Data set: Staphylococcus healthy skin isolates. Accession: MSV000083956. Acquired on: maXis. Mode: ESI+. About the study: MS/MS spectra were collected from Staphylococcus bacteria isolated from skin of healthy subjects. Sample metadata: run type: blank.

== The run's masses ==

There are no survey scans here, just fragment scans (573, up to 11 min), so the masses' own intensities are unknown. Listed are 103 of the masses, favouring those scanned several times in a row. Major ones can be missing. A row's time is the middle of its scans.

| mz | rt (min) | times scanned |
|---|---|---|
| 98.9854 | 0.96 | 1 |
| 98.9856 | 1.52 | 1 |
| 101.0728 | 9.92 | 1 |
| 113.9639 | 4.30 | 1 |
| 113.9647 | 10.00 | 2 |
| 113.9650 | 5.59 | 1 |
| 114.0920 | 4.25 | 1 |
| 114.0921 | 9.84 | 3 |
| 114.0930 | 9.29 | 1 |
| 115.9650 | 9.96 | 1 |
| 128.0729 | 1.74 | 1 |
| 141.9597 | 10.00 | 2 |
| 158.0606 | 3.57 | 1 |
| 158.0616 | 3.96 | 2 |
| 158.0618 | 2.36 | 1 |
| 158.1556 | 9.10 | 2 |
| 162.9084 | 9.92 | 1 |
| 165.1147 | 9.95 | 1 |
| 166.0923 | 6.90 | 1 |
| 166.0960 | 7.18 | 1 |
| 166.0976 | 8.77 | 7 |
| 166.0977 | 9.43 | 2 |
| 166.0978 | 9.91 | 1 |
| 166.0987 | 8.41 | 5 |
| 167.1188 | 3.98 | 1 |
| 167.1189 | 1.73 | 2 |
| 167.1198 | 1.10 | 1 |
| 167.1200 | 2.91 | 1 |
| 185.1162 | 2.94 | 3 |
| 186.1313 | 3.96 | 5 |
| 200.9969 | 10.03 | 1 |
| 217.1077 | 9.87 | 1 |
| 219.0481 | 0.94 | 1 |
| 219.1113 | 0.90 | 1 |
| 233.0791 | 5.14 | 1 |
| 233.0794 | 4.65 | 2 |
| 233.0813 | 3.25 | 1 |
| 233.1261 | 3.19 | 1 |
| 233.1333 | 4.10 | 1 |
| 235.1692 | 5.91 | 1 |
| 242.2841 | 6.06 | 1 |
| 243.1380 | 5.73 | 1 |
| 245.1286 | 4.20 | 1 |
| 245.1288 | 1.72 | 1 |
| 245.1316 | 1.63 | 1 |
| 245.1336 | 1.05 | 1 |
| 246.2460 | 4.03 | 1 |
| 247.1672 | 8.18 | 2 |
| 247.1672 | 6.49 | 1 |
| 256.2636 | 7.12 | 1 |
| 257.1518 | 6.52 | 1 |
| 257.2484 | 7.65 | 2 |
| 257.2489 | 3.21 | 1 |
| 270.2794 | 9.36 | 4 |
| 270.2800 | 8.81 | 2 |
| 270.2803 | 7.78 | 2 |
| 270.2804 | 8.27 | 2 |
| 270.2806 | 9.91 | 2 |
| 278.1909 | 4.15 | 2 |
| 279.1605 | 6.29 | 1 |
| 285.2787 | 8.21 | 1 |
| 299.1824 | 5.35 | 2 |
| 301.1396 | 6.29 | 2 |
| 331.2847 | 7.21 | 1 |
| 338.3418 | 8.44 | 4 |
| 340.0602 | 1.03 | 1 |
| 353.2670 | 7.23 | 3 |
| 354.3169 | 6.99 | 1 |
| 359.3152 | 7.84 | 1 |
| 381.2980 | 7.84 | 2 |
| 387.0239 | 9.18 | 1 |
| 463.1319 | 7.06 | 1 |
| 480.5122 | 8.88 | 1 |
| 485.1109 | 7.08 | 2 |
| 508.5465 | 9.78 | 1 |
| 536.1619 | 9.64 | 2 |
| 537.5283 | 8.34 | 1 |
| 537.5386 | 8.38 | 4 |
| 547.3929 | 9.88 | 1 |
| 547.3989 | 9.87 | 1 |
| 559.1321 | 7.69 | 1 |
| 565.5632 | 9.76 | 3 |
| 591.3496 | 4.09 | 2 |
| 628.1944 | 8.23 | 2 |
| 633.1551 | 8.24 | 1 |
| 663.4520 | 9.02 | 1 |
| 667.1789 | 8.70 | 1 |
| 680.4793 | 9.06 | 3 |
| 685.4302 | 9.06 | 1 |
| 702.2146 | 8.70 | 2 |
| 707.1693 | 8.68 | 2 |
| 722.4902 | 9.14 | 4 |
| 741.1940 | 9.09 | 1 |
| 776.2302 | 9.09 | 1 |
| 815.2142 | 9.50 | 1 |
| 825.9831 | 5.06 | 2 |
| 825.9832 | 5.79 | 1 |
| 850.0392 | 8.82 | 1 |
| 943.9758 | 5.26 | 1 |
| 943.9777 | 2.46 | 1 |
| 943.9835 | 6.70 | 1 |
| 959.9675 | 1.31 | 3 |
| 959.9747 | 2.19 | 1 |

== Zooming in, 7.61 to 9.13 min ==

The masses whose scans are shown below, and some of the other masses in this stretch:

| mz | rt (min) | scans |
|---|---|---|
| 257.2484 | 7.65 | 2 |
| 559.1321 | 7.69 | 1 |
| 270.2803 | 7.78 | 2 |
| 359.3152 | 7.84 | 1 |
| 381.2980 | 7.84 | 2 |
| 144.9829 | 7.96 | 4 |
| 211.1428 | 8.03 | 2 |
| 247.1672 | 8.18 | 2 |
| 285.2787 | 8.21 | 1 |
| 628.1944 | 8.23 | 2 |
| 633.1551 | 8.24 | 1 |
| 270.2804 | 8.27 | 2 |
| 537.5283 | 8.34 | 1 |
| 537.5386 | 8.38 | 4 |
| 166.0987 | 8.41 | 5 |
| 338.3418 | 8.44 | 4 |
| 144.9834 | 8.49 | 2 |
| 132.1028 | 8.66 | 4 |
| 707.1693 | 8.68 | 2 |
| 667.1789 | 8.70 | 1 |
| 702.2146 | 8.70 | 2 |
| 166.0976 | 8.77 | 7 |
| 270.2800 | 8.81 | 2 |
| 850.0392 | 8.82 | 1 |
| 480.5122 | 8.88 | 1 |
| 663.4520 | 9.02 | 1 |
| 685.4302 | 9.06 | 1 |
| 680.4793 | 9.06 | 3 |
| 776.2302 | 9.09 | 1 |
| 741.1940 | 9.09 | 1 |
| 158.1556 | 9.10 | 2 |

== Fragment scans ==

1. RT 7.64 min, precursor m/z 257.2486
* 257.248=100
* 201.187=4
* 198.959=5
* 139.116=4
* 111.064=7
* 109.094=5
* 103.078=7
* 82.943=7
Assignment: Ion formula probably C16H33O2+. A better scan would help confirm this.

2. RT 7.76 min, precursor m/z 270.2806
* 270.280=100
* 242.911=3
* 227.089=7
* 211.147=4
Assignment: Ion formula probably C17H36NO+. A better scan would help confirm this.

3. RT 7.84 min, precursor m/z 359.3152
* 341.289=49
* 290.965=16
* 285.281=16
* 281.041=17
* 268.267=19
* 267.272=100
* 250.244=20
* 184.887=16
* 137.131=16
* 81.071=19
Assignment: Ion formula probably C21H43O4+. Much of the strong signal is not assigned to this ion.

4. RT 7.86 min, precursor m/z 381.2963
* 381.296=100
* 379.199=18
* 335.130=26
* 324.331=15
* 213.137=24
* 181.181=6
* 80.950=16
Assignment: Composition C21H42NaO4+; not identified further. This ion alone may not settle the call.

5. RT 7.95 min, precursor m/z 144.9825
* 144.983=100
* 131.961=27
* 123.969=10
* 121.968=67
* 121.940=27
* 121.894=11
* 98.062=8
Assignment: Ion formula probably C5H2N2NaS+. A better scan would help confirm this. Much of the strong signal is not assigned to this ion.

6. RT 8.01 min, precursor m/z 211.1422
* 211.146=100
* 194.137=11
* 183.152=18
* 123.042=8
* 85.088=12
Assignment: Ion formula probably C11H19N2O2+.

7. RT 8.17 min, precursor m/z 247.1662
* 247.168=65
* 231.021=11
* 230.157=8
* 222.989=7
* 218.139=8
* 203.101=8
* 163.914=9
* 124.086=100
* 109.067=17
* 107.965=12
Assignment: Ion formula probably C16H23O2+. A better scan would help confirm this. Much of the strong signal is not assigned to this ion.

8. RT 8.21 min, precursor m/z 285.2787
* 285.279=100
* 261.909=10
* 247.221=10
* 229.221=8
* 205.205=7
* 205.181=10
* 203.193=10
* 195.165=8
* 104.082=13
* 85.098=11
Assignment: Ion formula probably C18H37O2+. A better scan would help confirm this.

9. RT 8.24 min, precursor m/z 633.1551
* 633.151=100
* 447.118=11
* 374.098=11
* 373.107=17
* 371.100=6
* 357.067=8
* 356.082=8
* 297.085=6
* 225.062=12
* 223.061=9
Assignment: Candidate ion formulas, none certain: C26H34O16P+ 0.21.

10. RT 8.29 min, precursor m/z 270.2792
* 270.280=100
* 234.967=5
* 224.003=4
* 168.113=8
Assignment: Ion formula probably C17H36NO+. A better scan would help confirm this.

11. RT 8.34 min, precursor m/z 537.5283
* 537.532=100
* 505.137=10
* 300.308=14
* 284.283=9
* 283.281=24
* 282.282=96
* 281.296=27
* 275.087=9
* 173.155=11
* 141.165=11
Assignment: Tentatively N-[2-(hexadecanoylamino)ethyl]hexadecanamide, CCCCCCCCCCCCCCCC(=O)NCCNC(=O)CCCCCCCCCCCCCCC or a related isomer (C34H68N2O2, [M+H]+). A better scan would help confirm this. Estimated probability 0.68.
Annotated peaks:
141.165 C10H21+
173.155 C10H21O2+
281.296 C18H37N2+
282.282 C18H36NO+
537.532 C34H69N2O2+ precursor

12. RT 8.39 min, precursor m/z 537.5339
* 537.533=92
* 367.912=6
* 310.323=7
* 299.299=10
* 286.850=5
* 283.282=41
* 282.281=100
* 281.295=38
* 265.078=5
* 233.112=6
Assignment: Tentatively N-[2-(hexadecanoylamino)ethyl]hexadecanamide, CCCCCCCCCCCCCCCC(=O)NCCNC(=O)CCCCCCCCCCCCCCC or a related isomer (C34H68N2O2, [M+H]+). Estimated probability 0.63. Class: Fatty Acyls. A better scan would help confirm this.
Annotated peaks:
281.295 C18H37N2+
282.281 C18H36NO+
537.533 C34H69N2O2+ precursor

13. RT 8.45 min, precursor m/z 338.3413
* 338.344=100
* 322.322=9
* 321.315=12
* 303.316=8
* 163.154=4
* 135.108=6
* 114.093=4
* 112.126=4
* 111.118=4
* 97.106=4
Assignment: Ion formula probably C22H44NO+.

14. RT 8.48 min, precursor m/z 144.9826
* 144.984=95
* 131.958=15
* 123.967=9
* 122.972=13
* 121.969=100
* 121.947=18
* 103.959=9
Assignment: Ion formula probably C5H2N2NaS+. A better scan would help confirm this. Much of the strong signal is not assigned to this ion.

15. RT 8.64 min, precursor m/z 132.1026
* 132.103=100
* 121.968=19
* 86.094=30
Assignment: Composition C6H14NO2+; not identified further. A better scan would help confirm this.

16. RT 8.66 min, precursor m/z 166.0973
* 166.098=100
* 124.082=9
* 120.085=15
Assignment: Ion formula probably C8H12N3O+. A better scan would help confirm this.

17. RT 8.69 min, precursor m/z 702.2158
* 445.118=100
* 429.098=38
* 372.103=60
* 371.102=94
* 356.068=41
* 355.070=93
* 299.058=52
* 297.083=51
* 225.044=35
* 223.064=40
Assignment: Likely siloxane background ion. A better scan would help confirm this. Estimated probability 0.92.

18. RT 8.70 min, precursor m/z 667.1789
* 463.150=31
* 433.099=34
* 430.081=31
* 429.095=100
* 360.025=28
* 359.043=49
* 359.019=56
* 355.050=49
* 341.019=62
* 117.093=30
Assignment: Likely siloxane background ion. A better scan would help confirm this. Estimated probability 0.92.

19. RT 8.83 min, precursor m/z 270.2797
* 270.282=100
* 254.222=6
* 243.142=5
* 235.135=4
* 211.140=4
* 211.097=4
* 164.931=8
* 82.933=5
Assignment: Ion formula probably C17H36NO+. A better scan would help confirm this.

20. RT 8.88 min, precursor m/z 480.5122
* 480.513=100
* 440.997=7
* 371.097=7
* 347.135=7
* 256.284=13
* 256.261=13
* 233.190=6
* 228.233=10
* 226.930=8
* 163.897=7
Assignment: Ion formula probably C32H66NO+. A better scan would help confirm this.

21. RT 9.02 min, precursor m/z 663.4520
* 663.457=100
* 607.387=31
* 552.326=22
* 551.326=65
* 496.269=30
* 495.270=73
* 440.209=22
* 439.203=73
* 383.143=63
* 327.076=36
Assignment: Level 3: C42H63O4P | [M+H]+ | Tris(2,4-di-tert-butylphenyl)phosphate or isomer | CC(C)(C)c1ccc(OP(=O)(Oc2ccc(C(C)(C)C)cc2C(C)(C)C)Oc2ccc(C(C)(C)C)cc2C(C)(C)C)c(C(C)(C)C)c1.
Annotated peaks:
383.143 C22H24O4P+
439.203 C26H32O4P+
495.270 C30H40O4P+
551.326 C34H48O4P+
607.387 C38H56O4P+
663.457 C42H64O4P+ precursor

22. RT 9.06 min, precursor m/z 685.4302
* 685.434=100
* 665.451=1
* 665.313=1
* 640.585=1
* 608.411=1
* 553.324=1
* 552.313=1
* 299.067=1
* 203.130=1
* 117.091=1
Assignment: Elutes with scan 21, and together they fit one molecule, C42H63O4P, as [M+H]+ there and [M+Na]+ here. The ion is then C42H63NaO4P+.

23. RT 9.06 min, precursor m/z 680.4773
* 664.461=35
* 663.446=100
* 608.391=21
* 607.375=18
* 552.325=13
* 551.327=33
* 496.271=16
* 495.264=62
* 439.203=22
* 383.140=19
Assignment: Elutes with scan 21, and the two masses fit one molecule, C42H63O4P, as [M+H]+ there and [M+NH4]+ here. The ion is then C42H67NO4P+.
Annotated peaks:
383.140 C22H24O4P+
439.203 C26H32O4P+
495.264 C30H40O4P+
551.327 C34H48O4P+
552.325 C33H47NO4P+
608.391 C37H55NO4P+
663.446 C42H64O4P+

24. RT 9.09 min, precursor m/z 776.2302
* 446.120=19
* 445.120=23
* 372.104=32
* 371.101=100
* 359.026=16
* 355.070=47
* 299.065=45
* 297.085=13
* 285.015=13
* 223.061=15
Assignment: Likely siloxane background ion. A better scan would help confirm this. Estimated probability 0.93.

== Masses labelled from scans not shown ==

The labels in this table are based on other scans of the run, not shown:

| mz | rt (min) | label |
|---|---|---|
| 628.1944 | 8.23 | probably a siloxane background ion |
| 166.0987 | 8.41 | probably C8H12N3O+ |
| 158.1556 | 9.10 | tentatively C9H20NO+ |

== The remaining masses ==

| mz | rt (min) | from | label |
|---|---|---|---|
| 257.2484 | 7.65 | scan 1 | tentatively C16H33O2+ |
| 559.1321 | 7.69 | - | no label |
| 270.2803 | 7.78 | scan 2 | tentatively C17H36NO+ |
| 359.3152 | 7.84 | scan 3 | tentatively C21H43O4+ (the spectrum may be mixed) |
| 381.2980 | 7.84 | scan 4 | probably C21H42NaO4+ |
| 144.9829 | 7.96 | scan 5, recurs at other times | tentatively C5H2N2NaS+ (the spectrum may be mixed) (perhaps background, or a peak's tail) |
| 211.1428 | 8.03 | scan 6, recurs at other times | tentatively C11H19N2O2+ (perhaps background, or a peak's tail) |
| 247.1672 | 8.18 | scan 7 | tentatively C16H23O2+ (the spectrum may be mixed) |
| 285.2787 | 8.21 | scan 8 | tentatively C18H37O2+ |
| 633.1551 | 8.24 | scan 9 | no label |
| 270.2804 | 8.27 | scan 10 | tentatively C17H36NO+ |
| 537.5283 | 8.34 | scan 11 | tentatively N-[2-(hexadecanoylamino)ethyl]hexadecanamide or an isomer, C34H68N2O2 [M+H]+, usually a lab contaminant |
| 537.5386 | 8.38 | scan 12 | tentatively N-[2-(hexadecanoylamino)ethyl]hexadecanamide or an isomer, C34H68N2O2 [M+H]+, usually a lab contaminant |
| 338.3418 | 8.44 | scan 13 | tentatively C22H44NO+ |
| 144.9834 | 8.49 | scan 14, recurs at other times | tentatively C5H2N2NaS+ (the spectrum may be mixed) (perhaps background, or a peak's tail) |
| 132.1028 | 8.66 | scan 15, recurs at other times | probably C6H14NO2+ (perhaps background, or a peak's tail) |
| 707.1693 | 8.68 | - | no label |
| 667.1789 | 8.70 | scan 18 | probably a siloxane background ion |
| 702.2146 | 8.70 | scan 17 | probably a siloxane background ion |
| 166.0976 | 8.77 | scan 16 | tentatively C8H12N3O+ |
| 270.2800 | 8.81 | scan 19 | tentatively C17H36NO+ |
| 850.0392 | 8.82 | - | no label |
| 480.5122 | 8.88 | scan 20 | tentatively C32H66NO+ |
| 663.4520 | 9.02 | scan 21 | tentatively Tris(2,4-di-tert-butylphenyl)phosphate or an isomer, C42H63O4P [M+H]+, usually a lab contaminant |
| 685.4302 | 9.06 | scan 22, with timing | probably [M+Na]+ of the molecule that gives 663.4520 (tentatively Tris(2,4-di-tert-butylphenyl)phosphate or an isomer), usually a lab contaminant |
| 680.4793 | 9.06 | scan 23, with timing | probably [M+NH4]+ of the molecule that gives 663.4520 (tentatively Tris(2,4-di-tert-butylphenyl)phosphate or an isomer), usually a lab contaminant |
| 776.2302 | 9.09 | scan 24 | probably a siloxane background ion |
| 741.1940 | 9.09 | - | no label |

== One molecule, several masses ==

- At 9.02 min, 3 masses probably come from one molecule, tentatively Tris(2,4-di-tert-butylphenyl)phosphate or an isomer (C42H63O4P), usually a lab contaminant: 663.4520 [M+H]+, 685.4302 [M+Na]+ and 680.4793 [M+NH4]+.